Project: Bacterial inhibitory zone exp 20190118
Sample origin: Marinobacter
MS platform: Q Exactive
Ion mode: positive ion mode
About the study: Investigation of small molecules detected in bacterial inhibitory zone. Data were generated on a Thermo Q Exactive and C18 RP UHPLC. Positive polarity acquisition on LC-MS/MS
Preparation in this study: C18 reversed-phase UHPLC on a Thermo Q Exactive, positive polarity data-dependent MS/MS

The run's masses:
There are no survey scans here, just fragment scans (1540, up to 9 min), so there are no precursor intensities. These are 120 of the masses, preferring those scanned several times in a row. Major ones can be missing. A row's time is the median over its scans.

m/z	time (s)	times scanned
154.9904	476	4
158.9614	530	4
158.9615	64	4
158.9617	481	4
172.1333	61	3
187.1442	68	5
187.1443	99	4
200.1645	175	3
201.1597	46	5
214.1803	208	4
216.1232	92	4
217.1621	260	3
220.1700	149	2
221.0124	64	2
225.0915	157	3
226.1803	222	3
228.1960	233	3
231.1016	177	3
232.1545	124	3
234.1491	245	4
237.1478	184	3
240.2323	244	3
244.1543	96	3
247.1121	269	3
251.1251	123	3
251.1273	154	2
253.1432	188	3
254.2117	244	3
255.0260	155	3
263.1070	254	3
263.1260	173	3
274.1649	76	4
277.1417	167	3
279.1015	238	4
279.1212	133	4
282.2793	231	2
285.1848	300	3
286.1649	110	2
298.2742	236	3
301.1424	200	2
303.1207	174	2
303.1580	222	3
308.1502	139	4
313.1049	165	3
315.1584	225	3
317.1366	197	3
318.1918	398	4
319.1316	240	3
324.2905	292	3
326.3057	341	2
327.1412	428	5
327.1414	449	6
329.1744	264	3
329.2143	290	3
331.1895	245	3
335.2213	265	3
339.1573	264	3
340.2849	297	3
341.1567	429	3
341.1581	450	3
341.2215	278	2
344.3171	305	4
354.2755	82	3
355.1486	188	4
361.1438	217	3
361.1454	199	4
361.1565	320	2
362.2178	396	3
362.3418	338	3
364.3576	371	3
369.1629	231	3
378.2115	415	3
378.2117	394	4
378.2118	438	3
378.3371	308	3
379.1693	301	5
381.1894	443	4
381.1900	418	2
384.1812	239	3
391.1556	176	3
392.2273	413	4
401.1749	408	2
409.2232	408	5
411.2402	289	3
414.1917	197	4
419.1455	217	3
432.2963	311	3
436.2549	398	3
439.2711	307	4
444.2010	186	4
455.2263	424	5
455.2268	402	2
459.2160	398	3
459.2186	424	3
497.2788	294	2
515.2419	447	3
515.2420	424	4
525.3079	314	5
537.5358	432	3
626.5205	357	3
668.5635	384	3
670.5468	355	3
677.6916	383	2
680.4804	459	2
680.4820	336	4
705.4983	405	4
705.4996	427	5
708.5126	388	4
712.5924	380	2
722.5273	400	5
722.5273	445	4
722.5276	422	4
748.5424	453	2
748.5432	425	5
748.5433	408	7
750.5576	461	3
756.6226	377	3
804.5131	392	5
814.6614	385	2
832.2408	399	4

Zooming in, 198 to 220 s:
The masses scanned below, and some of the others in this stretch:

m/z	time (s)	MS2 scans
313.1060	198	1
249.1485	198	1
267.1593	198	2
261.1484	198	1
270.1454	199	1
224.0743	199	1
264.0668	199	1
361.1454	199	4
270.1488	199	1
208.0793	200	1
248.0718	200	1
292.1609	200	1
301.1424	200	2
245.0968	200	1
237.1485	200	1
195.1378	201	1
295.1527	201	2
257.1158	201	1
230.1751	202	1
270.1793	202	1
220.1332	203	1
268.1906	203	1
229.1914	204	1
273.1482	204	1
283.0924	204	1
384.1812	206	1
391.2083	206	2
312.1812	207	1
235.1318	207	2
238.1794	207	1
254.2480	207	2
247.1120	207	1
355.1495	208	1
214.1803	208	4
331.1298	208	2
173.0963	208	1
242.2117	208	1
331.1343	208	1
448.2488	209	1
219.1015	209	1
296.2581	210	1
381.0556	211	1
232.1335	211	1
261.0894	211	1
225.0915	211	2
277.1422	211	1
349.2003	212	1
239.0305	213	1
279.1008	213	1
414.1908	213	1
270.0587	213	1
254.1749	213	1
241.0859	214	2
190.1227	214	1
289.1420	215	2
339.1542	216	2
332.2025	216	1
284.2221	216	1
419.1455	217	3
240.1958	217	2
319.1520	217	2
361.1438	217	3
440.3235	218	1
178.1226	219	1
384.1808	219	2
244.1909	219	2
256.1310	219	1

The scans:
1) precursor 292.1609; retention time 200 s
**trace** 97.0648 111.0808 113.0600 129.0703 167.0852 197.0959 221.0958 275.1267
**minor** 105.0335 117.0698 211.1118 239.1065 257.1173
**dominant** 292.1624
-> No confident match or formula.

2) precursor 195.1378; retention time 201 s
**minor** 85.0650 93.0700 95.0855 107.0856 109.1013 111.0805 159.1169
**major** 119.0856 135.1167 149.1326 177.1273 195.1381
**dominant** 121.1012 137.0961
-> Composition C12H19O2+; not identified further. (p = 0.92).
Peak assignments: 85.0650 = C5H9O+ loss of C7H10O; 93.0700 = C7H9+ loss of C5H10O2; 95.0855 = C7H11+ loss of C5H8O2; 107.0856 = C8H11+ loss of C4H8O2; 109.1013 = C8H13+ loss of C4H6O2; 111.0805 = C7H11O+ loss of C5H8O; 119.0856 = C9H11+ loss of C3H8O2; 121.1012 = C9H13+ loss of C3H6O2; 135.1167 = C10H15+ loss of C2H4O2; 137.0961 = C9H13O+ loss of C3H6O; 149.1326 = C11H17+ loss of CH2O2; 159.1169 = C12H15+ loss of 2 H2O; 177.1273 = C12H17O+ loss of H2O; 195.1381 = C12H19O2+ precursor

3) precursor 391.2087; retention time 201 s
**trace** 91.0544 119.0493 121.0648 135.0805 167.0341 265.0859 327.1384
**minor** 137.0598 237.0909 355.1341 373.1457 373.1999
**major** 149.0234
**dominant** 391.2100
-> Neutral losses: H2O to 373.1999. Low-mass fragments fit 91.0544 C7H7+.

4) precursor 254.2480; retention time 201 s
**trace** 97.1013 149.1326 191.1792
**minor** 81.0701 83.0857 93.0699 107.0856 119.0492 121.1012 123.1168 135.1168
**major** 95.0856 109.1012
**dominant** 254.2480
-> Composition C16H32NO+; not identified further. (p = 0.99).
Peak assignments: 81.0701 = C6H9+ loss of C10H23NO; 83.0857 = C6H11+ loss of C10H21NO; 93.0699 = C7H9+; 95.0856 = C7H11+ loss of C9H21NO; 97.1013 = C7H13+ loss of C9H19NO; 107.0856 = C8H11+; 109.1012 = C8H13+ loss of C8H19NO; 121.1012 = C9H13+; 123.1168 = C9H15+ loss of C7H17NO; 135.1168 = C10H15+; 191.1792 = C14H23+; 254.2480 = C16H32NO+ precursor
Chance of each structure for C16H28O [M+NH4]+: 3-methoxy-3,7,11-trimethyldodeca-1,6,10-triene, C=CC(C)(CCC=C(C)CCC=C(C)C)OC, p=19%; 1-methoxy-3,7,11-trimethyldodeca-2,6,10-triene, COCC=C(C)CCC=C(C)CCC=C(C)C, p=5%; other, p=76%

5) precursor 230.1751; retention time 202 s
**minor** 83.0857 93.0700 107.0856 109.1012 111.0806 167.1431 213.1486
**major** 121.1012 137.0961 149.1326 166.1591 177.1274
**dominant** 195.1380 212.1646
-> Composition C12H24NO3+; not identified further. (p = 1.00).
Peak assignments: 83.0857 = C6H11+ loss of C6H13NO3; 93.0700 = C7H9+; 107.0856 = C8H11+; 109.1012 = C8H13+ loss of C4H11NO3; 111.0806 = C7H11O+ loss of C5H13NO2; 121.1012 = C9H13+; 137.0961 = C9H13O+; 149.1326 = C11H17+; 166.1591 = C11H20N+ loss of CH2O2 + H2O; 167.1431 = C11H19O+ loss of CH5NO2; 177.1274 = C12H17O+ loss of 2 H2O + NH3; 195.1380 = C12H19O2+ loss of H2O + NH3; 212.1646 = C12H22NO2+ loss of H2O; 213.1486 = C12H21O3+ loss of NH3

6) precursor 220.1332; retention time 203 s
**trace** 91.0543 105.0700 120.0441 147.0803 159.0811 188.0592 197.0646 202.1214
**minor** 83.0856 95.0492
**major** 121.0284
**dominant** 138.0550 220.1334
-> Ion C13H18NO2+, likely [M+H]+ of C13H17NO2; structure open. (p = 1.00). Class: Benzene and substituted derivatives.
Peak assignments: 83.0856 = C6H11+ loss of C7H7NO2; 95.0492 = C6H7O+ loss of C7H11NO; 121.0284 = C7H5O2+ loss of C6H13N; 138.0550 = C7H8NO2+ loss of C6H10; 147.0803 = C10H11O+ loss of C3H7NO; 202.1214 = C13H16NO+ loss of H2O; 220.1334 = C13H18NO2+ precursor
Chance of each structure for C13H17NO2 [M+H]+: N-cyclohexyl-4-hydroxybenzamide, O=C(NC1CCCCC1)c1ccc(O)cc1, p=10%; N-cyclohexyl-2-hydroxybenzamide, O=C(NC1CCCCC1)c1ccccc1O, p=8%; other, p=82%

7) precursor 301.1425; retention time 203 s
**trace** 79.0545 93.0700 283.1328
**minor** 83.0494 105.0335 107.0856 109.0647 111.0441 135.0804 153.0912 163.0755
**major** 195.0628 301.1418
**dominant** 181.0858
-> Ion formula probably C18H21O4+. (p = 0.72).
Peak assignments: 79.0545 = C6H7+; 83.0494 = C5H7O+; 105.0335 = C7H5O+ loss of C11H16O3; 107.0856 = C8H11+ loss of C10H10O4; 109.0647 = C7H9O+ loss of C11H12O3; 111.0441 = C6H7O2+ loss of C12H14O2; 135.0804 = C9H11O+ loss of C9H10O3; 153.0912 = C9H13O2+ loss of C9H8O2; 163.0755 = C10H11O2+ loss of C8H10O2; 181.0858 = C10H13O3+ loss of C8H8O; 283.1328 = C18H19O3+ loss of H2O; 301.1418 = C18H21O4+ precursor

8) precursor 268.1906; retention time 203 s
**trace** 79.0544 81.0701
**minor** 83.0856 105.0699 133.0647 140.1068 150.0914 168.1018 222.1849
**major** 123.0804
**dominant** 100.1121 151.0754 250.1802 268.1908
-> Ion C15H26NO3+, likely [M+H]+ of C15H25NO3; structure open. (p = 0.87).
Peak assignments: 79.0544 = C6H7+ loss of C9H19NO3; 81.0701 = C6H9+ loss of C9H17NO3; 83.0856 = C6H11+ loss of C9H15NO3; 100.1121 = C6H14N+ loss of C9H12O3; 105.0699 = C8H9+ loss of C7H17NO3; 123.0804 = C8H11O+ loss of C7H15NO2; 133.0647 = C9H9O+; 140.1068 = C8H14NO+ loss of C7H12O2; 150.0914 = C9H12NO+ loss of C6H14O2; 151.0754 = C9H11O2+ loss of C6H15NO; 168.1018 = C9H14NO2+ loss of C6H12O; 222.1849 = C14H24NO+ loss of CH2O2; 250.1802 = C15H24NO2+ loss of H2O; 268.1908 = C15H26NO3+ precursor

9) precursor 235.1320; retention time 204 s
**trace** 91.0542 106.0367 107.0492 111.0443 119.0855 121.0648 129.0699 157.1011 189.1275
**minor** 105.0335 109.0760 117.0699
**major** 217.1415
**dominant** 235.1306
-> Ion formula probably C12H20NaO3+. Another ion of the same compound would help confirm this.

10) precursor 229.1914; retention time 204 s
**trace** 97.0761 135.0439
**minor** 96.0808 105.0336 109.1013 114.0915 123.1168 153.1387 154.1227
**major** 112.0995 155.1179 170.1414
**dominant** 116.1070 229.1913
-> Composition C12H25N2O2+; not identified further. (p = 0.95).
Peak assignments: 96.0808 = C6H10N+ loss of C6H15NO2; 97.0761 = C5H9N2+ loss of C7H16O2; 105.0336 = C7H5O+; 109.1013 = C8H13+ loss of C4H12N2O2; 114.0915 = C6H12NO+ loss of C6H13NO; 116.1070 = C6H14NO+ loss of C6H11NO; 123.1168 = C9H15+ loss of C3H10N2O2; 153.1387 = C9H17N2+ loss of C3H8O2; 154.1227 = C9H16NO+ loss of C3H9NO; 155.1179 = C8H15N2O+ loss of C4H10O; 229.1913 = C12H25N2O2+ precursor

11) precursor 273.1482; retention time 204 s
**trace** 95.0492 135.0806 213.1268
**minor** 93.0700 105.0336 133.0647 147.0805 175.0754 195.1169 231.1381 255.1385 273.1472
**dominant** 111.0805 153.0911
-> Composition C17H21O3+; not identified further. (p = 1.00). Class: Organooxygen compounds.
Peak assignments: 93.0700 = C7H9+ loss of C10H12O3; 95.0492 = C6H7O+ loss of C11H14O2; 105.0336 = C7H5O+ loss of C10H16O2; 111.0805 = C7H11O+ loss of C10H10O2; 133.0647 = C9H9O+ loss of C8H12O2; 135.0806 = C9H11O+ loss of C8H10O2; 147.0805 = C10H11O+ loss of C7H10O2; 153.0911 = C9H13O2+ loss of C8H8O; 175.0754 = C11H11O2+ loss of C6H10O; 195.1169 = C15H15+ loss of C2H6O3; 213.1268 = C15H17O+ loss of C2H4O2; 231.1381 = C15H19O2+ loss of C2H2O; 255.1385 = C17H19O2+ loss of H2O; 273.1472 = C17H21O3+ precursor

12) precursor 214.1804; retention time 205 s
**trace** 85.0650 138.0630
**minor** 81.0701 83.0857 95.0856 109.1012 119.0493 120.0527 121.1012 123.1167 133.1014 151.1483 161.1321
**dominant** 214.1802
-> Composition C12H24NO2+; not identified further. (p = 0.94).
Peak assignments: 81.0701 = C6H9+ loss of C6H15NO2; 83.0857 = C6H11+ loss of C6H13NO2; 85.0650 = C5H9O+ loss of C7H15NO; 95.0856 = C7H11+ loss of C5H13NO2; 109.1012 = C8H13+ loss of C4H11NO2; 121.1012 = C9H13+; 123.1167 = C9H15+ loss of C3H9NO2; 133.1014 = C10H13+; 151.1483 = C11H19+ loss of CH5NO2; 161.1321 = C12H17+ loss of 2 H2O + NH3; 214.1802 = C12H24NO2+ precursor

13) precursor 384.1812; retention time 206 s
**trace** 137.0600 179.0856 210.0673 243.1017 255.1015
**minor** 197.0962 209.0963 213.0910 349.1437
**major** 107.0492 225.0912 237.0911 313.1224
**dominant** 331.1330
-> Tentatively 2,6-bis[[2-hydroxy-3-(hydroxymethyl)phenyl]methyl]phenol, OCc1cccc(Cc2cccc(Cc3cccc(CO)c3O)c2O)c1O or a related isomer (C22H22O5, [M+NH4]+). (p = 0.51).
Peak assignments: 107.0492 = C7H7O+; 197.0962 = C14H13O+ loss of C8H13NO4; 209.0963 = C15H13O+ loss of C7H13NO4; 213.0910 = C14H13O2+ loss of C8H13NO3; 225.0912 = C15H13O2+ loss of C7H13NO3; 237.0911 = C16H13O2+ loss of C6H13NO3; 313.1224 = C22H17O2+; 331.1330 = C22H19O3+ loss of 2 H2O + NH3; 349.1437 = C22H21O4+ loss of H2O + NH3
Chance of each structure for C22H22O5 [M+NH4]+: 2,6-bis[[2-hydroxy-3-(hydroxymethyl)phenyl]methyl]phenol, OCc1cccc(Cc2cccc(Cc3cccc(CO)c3O)c2O)c1O, p=41%; 2,4-bis[[4-hydroxy-3-(hydroxymethyl)phenyl]methyl]phenol, OCc1cc(Cc2ccc(O)c(Cc3ccc(O)c(CO)c3)c2)ccc1O, p=9%; other, p=50%

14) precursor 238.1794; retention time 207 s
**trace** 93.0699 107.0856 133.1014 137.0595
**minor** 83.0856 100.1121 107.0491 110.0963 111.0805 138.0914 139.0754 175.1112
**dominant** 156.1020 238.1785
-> Composition C14H24NO2+; not identified further. (p = 0.99).
Peak assignments: 83.0856 = C6H11+ loss of C8H13NO2; 93.0699 = C7H9+ loss of C7H15NO2; 100.1121 = C6H14N+ loss of C8H10O2; 107.0491 = C7H7O+ loss of C7H17NO; 107.0856 = C8H11+ loss of C6H13NO2; 110.0963 = C7H12N+ loss of C7H12O2; 111.0805 = C7H11O+ loss of C7H13NO; 133.1014 = C10H13+ loss of C4H11NO2; 137.0595 = C8H9O2+ loss of C6H15N; 138.0914 = C8H12NO+ loss of C6H12O; 139.0754 = C8H11O2+ loss of C6H13N; 156.1020 = C8H14NO2+ loss of C6H10; 175.1112 = C12H15O+; 238.1785 = C14H24NO2+ precursor

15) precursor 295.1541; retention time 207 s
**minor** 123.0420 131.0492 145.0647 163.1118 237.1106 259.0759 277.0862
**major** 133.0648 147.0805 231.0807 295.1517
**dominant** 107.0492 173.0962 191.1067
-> Ion C16H23O5+, likely [M+H]+ of C16H22O5; structure open. (p = 0.74).
Peak assignments: 107.0492 = C7H7O+ loss of C9H16O4; 131.0492 = C9H7O+ loss of C7H16O4; 133.0648 = C9H9O+ loss of C7H14O4; 145.0647 = C10H9O+ loss of C6H14O4; 147.0805 = C10H11O+ loss of C6H12O4; 163.1118 = C11H15O+ loss of C5H8O4; 173.0962 = C12H13O+ loss of C4H10O4; 191.1067 = C12H15O2+ loss of C4H8O3; 237.1106 = C13H17O4+ loss of C3H6O; 295.1517 = C16H23O5+ precursor

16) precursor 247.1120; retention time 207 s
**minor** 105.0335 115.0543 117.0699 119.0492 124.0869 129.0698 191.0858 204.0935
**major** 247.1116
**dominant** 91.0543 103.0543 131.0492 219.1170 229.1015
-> Composition C18H15O+; not identified further. (p = 1.00).
Peak assignments: 91.0543 = C7H7+ loss of C11H8O; 103.0543 = C8H7+ loss of C10H8O; 105.0335 = C7H5O+ loss of C11H10; 115.0543 = C9H7+ loss of C9H8O; 117.0699 = C9H9+ loss of C9H6O; 119.0492 = C8H7O+ loss of C10H8; 129.0698 = C10H9+ loss of C8H6O; 131.0492 = C9H7O+ loss of C9H8; 191.0858 = C15H11+ loss of C3H4O; 219.1170 = C17H15+ loss of CO; 229.1015 = C18H13+ loss of H2O; 247.1116 = C18H15O+ precursor

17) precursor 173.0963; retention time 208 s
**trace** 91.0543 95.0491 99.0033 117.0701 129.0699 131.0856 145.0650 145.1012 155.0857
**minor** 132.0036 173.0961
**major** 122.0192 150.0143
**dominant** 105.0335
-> Composition C12H13O+; not identified further. (p = 0.99).
Peak assignments: 91.0543 = C7H7+ loss of C5H6O; 105.0335 = C7H5O+ loss of C5H8; 145.0650 = C10H9O+ loss of C2H4; 145.1012 = C11H13+ loss of CO; 155.0857 = C12H11+ loss of H2O; 173.0961 = C12H13O+ precursor
Chance of each structure for C12H14O2 [M+H-H2O]+: O=C(CCC=CCO)c1ccccc1 (in silico), p=8%; 4-hydroxy-1-phenylhex-5-en-1-one, C=CC(O)CCC(=O)c1ccccc1, p=3%; other, p=89%

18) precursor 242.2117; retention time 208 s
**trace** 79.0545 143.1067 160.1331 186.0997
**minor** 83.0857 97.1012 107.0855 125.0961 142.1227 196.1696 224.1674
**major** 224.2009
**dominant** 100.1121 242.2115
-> Ion C14H28NO2+, likely [M+H]+ of C14H27NO2; structure open. (p = 0.93).
Peak assignments: 83.0857 = C6H11+ loss of C8H17NO2; 97.1012 = C7H13+ loss of C7H15NO2; 100.1121 = C6H14N+ loss of C8H14O2; 107.0855 = C8H11+; 125.0961 = C8H13O+ loss of C6H15NO; 142.1227 = C8H16NO+ loss of C6H12O; 196.1696 = C12H22NO+ loss of C2H6O; 224.2009 = C14H26NO+ loss of H2O; 242.2115 = C14H28NO2+ precursor
Chance of each structure for C14H27NO2 [M+H]+: O=C(CCCCCCCO)NC1CCCCC1 (in silico), p=15%; other, p=85%

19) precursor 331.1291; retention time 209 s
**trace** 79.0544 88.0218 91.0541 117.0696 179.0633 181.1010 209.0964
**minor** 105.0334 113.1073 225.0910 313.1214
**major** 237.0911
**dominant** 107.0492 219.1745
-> Low-mass fragments fit 113.1073 C6H13N2+. Tentative formulas, best first: C16H24ClO5+, score 0.09.

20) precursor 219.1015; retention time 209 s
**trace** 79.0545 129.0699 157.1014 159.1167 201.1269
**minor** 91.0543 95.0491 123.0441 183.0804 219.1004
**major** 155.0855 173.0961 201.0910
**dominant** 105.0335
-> Composition C13H15O3+; not identified further. (p = 1.00).
Peak assignments: 79.0545 = C6H7+ loss of C7H8O3; 91.0543 = C7H7+ loss of C6H8O3; 95.0491 = C6H7O+ loss of C7H8O2; 105.0335 = C7H5O+ loss of C6H10O2; 123.0441 = C7H7O2+ loss of C6H8O; 129.0699 = C10H9+ loss of C3H6O3; 155.0855 = C12H11+ loss of CH2O2 + H2O; 173.0961 = C12H13O+ loss of CH2O2; 183.0804 = C13H11O+ loss of 2 H2O; 201.0910 = C13H13O2+ loss of H2O; 219.1004 = C13H15O3+ precursor

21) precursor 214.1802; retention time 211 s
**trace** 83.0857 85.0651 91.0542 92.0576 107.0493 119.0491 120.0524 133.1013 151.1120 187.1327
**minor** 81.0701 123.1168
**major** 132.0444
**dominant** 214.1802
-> Ion formula probably C12H24NO2+.

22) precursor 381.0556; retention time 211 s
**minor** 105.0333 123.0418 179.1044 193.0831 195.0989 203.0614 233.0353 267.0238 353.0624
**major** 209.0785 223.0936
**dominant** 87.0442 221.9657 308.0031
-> Neutral losses: CO to 353.0624. Low-mass fragments fit 87.0442 C4H7O2+.

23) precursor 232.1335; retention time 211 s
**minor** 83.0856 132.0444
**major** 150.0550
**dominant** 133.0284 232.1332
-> Ion C14H18NO2+, likely [M+H]+ of C14H17NO2; structure open. (p = 0.99).
Peak assignments: 83.0856 = C6H11+ loss of C8H7NO2; 132.0444 = C8H6NO+ loss of C6H12O; 133.0284 = C8H5O2+ loss of C6H13N; 150.0550 = C8H8NO2+ loss of C6H10; 232.1332 = C14H18NO2+ precursor
Chance of each structure for C14H17NO2 [M+H]+: 3-(cyclohexylamino)-3H-2-benzofuran-1-one, O=C1OC(NC2CCCCC2)c2ccccc21, p=31%; 2-cyclohexyl-3-hydroxy-3H-isoindol-1-one, O=C1c2ccccc2C(O)N1C1CCCCC1, p=3%; other, p=66%

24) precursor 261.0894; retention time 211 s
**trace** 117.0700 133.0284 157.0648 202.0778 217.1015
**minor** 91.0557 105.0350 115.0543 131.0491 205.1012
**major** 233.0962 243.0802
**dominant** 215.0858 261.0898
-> Ion formula probably C18H13O2+. (p = 0.63).
Peak assignments: 91.0557 = C7H7+ loss of C11H6O2; 105.0350 = C7H5O+ loss of C11H8O; 115.0543 = C9H7+ loss of C9H6O2; 131.0491 = C9H7O+ loss of C9H6O; 133.0284 = C8H5O2+ loss of C10H8; 157.0648 = C11H9O+ loss of C7H4O; 205.1012 = C16H13+ loss of C2O2; 215.0858 = C17H11+ loss of CH2O2; 217.1015 = C17H13+ loss of CO2; 233.0962 = C17H13O+ loss of CO; 243.0802 = C18H11O+ loss of H2O; 261.0898 = C18H13O2+ precursor

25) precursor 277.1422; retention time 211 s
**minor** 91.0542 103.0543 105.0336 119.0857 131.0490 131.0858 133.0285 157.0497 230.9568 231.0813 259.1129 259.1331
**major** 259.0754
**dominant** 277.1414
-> Ion formula probably C16H21O4+. (p = 0.53).
Peak assignments: 91.0542 = C7H7+ loss of C9H14O4; 103.0543 = C8H7+ loss of C8H14O4; 105.0336 = C7H5O+ loss of C9H16O3; 119.0857 = C9H11+ loss of C7H10O4; 131.0490 = C9H7O+ loss of C7H14O3; 131.0858 = C10H11+ loss of C6H10O4; 133.0285 = C8H5O2+ loss of C8H16O2; 157.0497 = C7H9O4+ loss of C9H12; 259.1331 = C16H19O3+ loss of H2O; 277.1414 = C16H21O4+ precursor

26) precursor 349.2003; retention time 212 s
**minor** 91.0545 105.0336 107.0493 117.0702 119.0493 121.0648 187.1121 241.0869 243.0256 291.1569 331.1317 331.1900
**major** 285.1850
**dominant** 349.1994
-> Ion C20H29O5+, likely [M+H]+ of C20H28O5; structure open. (p = 0.83).
Peak assignments: 91.0545 = C7H7+; 105.0336 = C7H5O+; 107.0493 = C7H7O+; 117.0702 = C9H9+; 119.0493 = C8H7O+; 121.0648 = C8H9O+; 187.1121 = C13H15O+ loss of C7H14O4; 285.1850 = C19H25O2+ loss of CH2O2 + H2O; 291.1569 = C17H23O4+ loss of C3H6O; 331.1900 = C20H27O4+ loss of H2O; 349.1994 = C20H29O5+ precursor

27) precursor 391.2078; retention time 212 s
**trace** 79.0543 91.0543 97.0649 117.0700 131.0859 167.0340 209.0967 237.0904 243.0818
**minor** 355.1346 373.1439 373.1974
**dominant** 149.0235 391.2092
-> Neutral losses: H2O to 373.1974. Low-mass fragments fit 131.0859 C10H11+, 117.0700 C9H9+, 91.0543 C7H7+, 79.0543 C6H7+.

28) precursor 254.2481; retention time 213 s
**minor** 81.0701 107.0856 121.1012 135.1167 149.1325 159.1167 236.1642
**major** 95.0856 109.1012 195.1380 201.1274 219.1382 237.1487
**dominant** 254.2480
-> Composition C16H32NO+; not identified further. A better scan would help confirm this.

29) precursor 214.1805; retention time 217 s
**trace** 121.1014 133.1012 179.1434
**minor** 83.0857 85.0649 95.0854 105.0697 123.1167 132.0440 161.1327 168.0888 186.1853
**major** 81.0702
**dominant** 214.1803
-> Ion C12H24NO2+, likely [M+H]+ of C12H23NO2; structure open. (p = 0.84).
Peak assignments: 81.0702 = C6H9+ loss of C6H15NO2; 83.0857 = C6H11+ loss of C6H13NO2; 85.0649 = C5H9O+ loss of C7H15NO; 95.0854 = C7H11+ loss of C5H13NO2; 105.0697 = C8H9+; 121.1014 = C9H13+; 123.1167 = C9H15+ loss of C3H9NO2; 133.1012 = C10H13+; 161.1327 = C12H17+ loss of 2 H2O + NH3; 179.1434 = C12H19O+ loss of H2O + NH3; 186.1853 = C11H24NO+ loss of CO; 214.1803 = C12H24NO2+ precursor

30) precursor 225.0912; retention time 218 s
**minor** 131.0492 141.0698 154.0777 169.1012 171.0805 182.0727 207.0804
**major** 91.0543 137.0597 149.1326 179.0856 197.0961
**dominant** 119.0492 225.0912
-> Composition C15H13O2+; not identified further. (p = 0.92).
Peak assignments: 91.0543 = C7H7+ loss of C8H6O2; 119.0492 = C8H7O+ loss of C7H6O; 131.0492 = C9H7O+ loss of C6H6O; 137.0597 = C8H9O2+ loss of C7H4; 141.0698 = C11H9+ loss of C4H4O2; 169.1012 = C13H13+ loss of C2O2; 171.0805 = C12H11O+ loss of C3H2O; 179.0856 = C14H11+ loss of CH2O2; 197.0961 = C14H13O+ loss of CO; 207.0804 = C15H11O+ loss of H2O; 225.0912 = C15H13O2+ precursor

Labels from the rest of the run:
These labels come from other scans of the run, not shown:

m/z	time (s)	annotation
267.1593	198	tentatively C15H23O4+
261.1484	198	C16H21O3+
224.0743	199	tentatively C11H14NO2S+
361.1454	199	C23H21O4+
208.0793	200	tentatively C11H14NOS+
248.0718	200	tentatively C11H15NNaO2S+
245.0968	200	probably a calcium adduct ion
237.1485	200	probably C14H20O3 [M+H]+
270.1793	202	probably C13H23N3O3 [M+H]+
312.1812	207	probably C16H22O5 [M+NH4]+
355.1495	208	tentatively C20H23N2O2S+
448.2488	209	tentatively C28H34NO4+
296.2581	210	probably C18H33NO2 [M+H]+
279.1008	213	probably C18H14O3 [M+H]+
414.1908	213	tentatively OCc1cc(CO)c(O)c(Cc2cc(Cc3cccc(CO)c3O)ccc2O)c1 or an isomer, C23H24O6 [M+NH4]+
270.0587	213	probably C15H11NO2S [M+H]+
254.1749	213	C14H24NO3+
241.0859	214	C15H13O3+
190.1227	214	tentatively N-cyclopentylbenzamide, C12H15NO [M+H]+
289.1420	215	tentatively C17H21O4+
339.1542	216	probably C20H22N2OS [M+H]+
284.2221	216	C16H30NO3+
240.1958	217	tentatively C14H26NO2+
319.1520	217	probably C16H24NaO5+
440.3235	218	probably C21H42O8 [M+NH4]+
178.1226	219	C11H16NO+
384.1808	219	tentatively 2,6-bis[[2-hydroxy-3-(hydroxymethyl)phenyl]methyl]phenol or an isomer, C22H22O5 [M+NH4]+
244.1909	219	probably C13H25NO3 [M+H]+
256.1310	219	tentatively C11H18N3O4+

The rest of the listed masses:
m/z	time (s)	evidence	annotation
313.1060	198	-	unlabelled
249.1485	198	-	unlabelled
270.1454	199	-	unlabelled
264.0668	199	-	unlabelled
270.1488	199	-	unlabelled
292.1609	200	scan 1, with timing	probably [M+Na]+ of the molecule that gives 270.1793 (C13H23N3O3)
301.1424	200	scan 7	tentatively C18H21O4+
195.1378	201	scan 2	C12H19O2+
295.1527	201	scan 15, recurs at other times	probably C16H22O5 [M+H]+ (perhaps background, or a peak's tail)
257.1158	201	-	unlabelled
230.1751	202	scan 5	C12H24NO3+
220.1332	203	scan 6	probably C13H17NO2 [M+H]+
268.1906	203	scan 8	probably C15H25NO3 [M+H]+
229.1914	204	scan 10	C12H25N2O2+
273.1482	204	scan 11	C17H21O3+
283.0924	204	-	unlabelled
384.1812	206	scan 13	tentatively 2,6-bis[[2-hydroxy-3-(hydroxymethyl)phenyl]methyl]phenol or an isomer, C22H22O5 [M+NH4]+
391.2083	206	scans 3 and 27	unlabelled
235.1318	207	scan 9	tentatively C12H20NaO3+
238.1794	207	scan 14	C14H24NO2+
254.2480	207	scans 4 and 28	C16H32NO+
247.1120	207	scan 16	C18H15O+
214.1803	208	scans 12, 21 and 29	probably C12H23NO2 [M+H]+
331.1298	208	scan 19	unlabelled
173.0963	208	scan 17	C12H13O+
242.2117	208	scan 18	probably C14H27NO2 [M+H]+
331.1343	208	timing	probably [M+H-2H2O]+ of the molecule that gives 384.1812 (C22H22O5)
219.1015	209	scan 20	C13H15O3+
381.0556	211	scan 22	unlabelled
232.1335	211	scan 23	probably C14H17NO2 [M+H]+
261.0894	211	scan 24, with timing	probably [M+H-H2O]+ of the molecule that gives 279.1008 (C18H14O3)
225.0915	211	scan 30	C15H13O2+
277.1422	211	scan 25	tentatively C16H21O4+
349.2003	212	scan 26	probably C20H28O5 [M+H]+
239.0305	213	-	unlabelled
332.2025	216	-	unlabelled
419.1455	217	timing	probably [M+Na]+ of the molecule that gives 414.1908 (C23H24O6)
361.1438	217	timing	probably [M+H-2H2O]+ of the molecule that gives 414.1908 (C23H24O6)

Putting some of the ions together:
- At 202 s, 2 masses probably come from one molecule, C13H23N3O3: 270.1793 [M+H]+ and 292.1609 [M+Na]+.
- At 206 s, 2 masses probably come from one molecule, tentatively 2,6-bis[[2-hydroxy-3-(hydroxymethyl)phenyl]methyl]phenol or an isomer (C22H22O5): 384.1812 [M+NH4]+ and 331.1343 [M+H-2H2O]+.
- At 213 s, 2 masses probably come from one molecule, C18H14O3: 279.1008 [M+H]+ and 261.0894 [M+H-H2O]+.
- At 213 s, 3 masses probably come from one molecule, tentatively OCc1cc(CO)c(O)c(Cc2cc(Cc3cccc(CO)c3O)ccc2O)c1 or an isomer (C23H24O6): 414.1908 [M+NH4]+, 419.1455 [M+Na]+ and 361.1438 [M+H-2H2O]+.